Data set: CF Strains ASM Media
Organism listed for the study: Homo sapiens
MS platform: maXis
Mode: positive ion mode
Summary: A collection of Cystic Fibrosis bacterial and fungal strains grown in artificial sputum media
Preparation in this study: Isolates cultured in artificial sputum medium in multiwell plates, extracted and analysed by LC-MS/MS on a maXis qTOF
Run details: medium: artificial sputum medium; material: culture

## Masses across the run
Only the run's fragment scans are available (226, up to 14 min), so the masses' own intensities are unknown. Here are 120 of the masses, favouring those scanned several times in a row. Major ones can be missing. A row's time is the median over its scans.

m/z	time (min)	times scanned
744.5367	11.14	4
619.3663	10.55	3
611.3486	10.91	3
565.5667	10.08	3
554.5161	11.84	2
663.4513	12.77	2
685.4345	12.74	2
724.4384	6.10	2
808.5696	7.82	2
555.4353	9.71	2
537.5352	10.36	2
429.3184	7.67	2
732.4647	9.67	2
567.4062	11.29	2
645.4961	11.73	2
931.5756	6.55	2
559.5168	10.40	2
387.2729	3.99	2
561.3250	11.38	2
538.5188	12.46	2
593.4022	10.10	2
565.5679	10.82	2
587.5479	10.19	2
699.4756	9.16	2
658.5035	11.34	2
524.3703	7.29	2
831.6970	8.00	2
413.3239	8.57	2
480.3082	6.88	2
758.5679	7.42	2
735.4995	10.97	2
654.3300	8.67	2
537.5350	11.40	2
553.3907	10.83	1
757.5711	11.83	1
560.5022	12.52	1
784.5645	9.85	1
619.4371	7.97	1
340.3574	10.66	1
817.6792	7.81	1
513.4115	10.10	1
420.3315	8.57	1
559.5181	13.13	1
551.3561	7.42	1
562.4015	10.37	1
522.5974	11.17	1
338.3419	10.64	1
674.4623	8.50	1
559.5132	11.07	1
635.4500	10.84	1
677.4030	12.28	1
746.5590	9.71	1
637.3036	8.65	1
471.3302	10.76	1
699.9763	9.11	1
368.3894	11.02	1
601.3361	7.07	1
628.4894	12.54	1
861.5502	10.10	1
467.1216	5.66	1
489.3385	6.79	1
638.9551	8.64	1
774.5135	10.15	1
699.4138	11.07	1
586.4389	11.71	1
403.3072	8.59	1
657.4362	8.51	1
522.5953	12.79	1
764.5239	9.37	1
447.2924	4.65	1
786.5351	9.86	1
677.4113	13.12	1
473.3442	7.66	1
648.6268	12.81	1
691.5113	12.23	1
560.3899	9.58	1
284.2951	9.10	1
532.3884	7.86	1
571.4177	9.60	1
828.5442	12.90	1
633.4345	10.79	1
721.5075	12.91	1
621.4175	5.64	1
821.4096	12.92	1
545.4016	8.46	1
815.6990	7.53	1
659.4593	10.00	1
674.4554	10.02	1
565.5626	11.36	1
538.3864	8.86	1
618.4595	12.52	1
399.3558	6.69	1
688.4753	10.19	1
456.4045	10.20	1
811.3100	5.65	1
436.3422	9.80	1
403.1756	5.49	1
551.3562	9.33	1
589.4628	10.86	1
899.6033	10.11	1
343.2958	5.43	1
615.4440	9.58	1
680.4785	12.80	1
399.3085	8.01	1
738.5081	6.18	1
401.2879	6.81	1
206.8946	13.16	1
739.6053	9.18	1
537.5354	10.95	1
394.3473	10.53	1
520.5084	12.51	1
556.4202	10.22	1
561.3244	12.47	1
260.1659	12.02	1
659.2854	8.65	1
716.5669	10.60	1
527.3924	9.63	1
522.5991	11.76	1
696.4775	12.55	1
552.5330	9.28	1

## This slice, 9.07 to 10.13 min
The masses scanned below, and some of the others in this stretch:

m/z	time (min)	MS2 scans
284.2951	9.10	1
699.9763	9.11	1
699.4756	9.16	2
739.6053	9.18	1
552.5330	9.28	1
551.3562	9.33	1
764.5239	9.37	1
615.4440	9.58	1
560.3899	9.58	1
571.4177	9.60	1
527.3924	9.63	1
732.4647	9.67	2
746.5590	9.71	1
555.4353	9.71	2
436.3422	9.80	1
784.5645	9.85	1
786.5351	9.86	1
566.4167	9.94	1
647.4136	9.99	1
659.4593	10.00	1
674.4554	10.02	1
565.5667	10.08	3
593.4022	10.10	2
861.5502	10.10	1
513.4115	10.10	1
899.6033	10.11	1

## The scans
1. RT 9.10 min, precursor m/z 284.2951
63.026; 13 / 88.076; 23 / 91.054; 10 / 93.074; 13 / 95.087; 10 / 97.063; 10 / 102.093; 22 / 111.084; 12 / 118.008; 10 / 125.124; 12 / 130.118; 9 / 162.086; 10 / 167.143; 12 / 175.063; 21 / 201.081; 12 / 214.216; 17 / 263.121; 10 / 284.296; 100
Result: Likely formula C18H37NO ([M+H]+, ion C18H38NO+).

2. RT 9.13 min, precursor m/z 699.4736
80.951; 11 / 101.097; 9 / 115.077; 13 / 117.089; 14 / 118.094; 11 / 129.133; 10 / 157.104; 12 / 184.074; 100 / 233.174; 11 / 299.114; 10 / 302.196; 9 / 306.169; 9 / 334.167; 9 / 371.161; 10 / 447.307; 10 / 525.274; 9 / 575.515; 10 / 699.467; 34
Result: Low-mass fragments fit 115.077 C6H11O2+, 101.097 C6H13O+. No confident formula. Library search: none.

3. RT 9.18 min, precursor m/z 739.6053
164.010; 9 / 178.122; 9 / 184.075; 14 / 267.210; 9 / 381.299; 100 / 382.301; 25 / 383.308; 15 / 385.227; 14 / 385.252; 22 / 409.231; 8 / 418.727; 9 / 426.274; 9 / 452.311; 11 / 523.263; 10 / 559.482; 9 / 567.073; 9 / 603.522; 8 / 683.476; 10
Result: Composition C42H84NaO8+; not identified further. This scan alone may not settle the call.
Fragment ions: 603.522 C35H71O7+

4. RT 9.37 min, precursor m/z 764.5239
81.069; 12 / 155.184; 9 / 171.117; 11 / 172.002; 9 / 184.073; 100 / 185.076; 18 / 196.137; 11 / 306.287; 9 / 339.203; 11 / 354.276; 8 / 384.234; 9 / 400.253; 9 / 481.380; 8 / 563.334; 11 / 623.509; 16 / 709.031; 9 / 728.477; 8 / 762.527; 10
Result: Ion formula probably C43H75NO8P+. Likely class: Glycerophospholipids.
Fragment ions: 81.069 C6H9+; 171.117 C13H15+; 184.073 C5H15NO4P+; 354.276 C17H41NO4P+; 384.234 C27H30NO+; 481.380 C29H54O3P+

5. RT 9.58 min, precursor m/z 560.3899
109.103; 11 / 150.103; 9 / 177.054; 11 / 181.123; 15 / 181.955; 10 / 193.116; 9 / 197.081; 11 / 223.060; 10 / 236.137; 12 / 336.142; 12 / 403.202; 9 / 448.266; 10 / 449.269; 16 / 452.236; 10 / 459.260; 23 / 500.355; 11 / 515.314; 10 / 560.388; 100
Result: Ion formula probably C31H55NNaO6+. This scan alone may not settle the call.

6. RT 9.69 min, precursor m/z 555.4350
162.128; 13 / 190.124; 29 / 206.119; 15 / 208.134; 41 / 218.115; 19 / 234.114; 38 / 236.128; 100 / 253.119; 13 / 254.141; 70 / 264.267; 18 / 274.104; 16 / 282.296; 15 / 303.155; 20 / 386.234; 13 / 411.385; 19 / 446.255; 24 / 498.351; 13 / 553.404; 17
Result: Ion formula probably C31H59N2O6+. This ion alone may not settle the call.
Fragment ions: 162.128 C11H16N+; 190.124 C12H16NO+; 206.119 C12H16NO2+; 208.134 C12H18NO2+; 234.114 C13H16NO3+; 236.128 C13H18NO3+; 253.119 C12H17N2O4+; 254.141 C13H20NO4+; 264.267 C18H34N+; 303.155 C13H23N2O6+; 411.385 C26H51O3+

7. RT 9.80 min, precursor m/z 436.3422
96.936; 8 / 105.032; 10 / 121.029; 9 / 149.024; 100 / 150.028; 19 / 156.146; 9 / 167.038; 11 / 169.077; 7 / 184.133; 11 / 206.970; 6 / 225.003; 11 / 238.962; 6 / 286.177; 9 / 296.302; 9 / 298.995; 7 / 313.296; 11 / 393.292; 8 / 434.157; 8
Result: Ion formula probably C26H46NO4+. Likely class: Benzene and substituted derivatives.
Chance of each structure for C26H42O4 [M+NH4]+: Dinonyl phthalate, CCCCCCCCCOC(=O)c1ccccc1C(=O)OCCCCCCCCC, p=0.14; Octyl decyl phthalate, CCCCCCCCCCOC(=O)c1ccccc1C(=O)OCCCCCCCC, p=0.06; other, p=0.80
Fragment ions: 105.032 C7H5O+; 121.029 C7H5O2+; 149.024 C8H5O3+; 184.133 C10H18NO2+

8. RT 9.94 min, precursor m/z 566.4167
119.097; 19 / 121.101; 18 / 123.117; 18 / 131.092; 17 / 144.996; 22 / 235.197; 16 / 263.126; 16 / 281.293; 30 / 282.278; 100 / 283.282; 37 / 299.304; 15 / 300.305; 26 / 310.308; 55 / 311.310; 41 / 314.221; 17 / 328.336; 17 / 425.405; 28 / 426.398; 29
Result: Ion formula probably C29H61NO7P+. This scan alone may not settle the call.

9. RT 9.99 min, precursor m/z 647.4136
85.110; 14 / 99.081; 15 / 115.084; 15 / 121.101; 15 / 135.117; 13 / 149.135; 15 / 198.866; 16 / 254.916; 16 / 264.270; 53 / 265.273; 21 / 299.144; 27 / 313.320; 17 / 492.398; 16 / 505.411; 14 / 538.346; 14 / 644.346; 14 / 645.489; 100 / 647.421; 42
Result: Low-mass fragments fit 135.117 C10H15+, 121.101 C9H13+. No confident formula. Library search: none.

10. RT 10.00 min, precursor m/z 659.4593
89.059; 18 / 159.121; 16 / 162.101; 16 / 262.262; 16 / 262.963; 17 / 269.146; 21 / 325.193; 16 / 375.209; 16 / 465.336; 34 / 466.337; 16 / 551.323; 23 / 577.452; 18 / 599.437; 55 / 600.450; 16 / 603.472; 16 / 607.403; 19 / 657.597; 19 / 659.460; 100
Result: Losses from the precursor: C2H4O2 to 599.437. Low-mass fragments fit 89.059 C4H9O2+. Possible markers: 89.059 (polyethylene glycol unit). No confident formula. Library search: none.

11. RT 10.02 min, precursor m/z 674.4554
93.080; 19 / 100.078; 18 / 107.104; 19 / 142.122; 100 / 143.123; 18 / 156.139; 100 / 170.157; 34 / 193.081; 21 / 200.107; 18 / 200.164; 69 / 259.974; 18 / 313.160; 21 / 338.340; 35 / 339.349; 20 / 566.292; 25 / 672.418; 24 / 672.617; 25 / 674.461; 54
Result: No confident formula. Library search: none.

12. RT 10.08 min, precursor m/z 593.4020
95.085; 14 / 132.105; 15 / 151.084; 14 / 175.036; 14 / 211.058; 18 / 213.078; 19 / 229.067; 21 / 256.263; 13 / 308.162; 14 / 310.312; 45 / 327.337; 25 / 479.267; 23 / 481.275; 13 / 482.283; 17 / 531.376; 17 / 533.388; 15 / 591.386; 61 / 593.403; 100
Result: Composition C32H58NaO8+; not identified further. This scan alone may not settle the call.

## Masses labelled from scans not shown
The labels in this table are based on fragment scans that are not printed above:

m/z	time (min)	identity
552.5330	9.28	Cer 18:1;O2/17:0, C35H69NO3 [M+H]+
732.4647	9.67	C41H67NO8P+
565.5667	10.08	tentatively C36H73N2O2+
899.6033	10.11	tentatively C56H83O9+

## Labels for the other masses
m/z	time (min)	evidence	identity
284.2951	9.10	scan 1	probably C18H37NO [M+H]+
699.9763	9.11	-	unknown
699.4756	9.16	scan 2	unknown
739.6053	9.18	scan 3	probably C42H84NaO8+
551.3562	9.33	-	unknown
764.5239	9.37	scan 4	tentatively C43H75NO8P+
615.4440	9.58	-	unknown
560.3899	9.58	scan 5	tentatively C31H55NNaO6+
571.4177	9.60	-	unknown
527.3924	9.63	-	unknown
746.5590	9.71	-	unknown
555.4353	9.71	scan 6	tentatively C31H59N2O6+
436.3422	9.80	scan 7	tentatively C26H46NO4+
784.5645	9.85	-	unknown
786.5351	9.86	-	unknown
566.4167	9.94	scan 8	tentatively C29H61NO7P+
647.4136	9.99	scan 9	unknown
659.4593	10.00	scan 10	unknown
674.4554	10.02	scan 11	unknown
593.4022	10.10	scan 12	probably C32H58NaO8+
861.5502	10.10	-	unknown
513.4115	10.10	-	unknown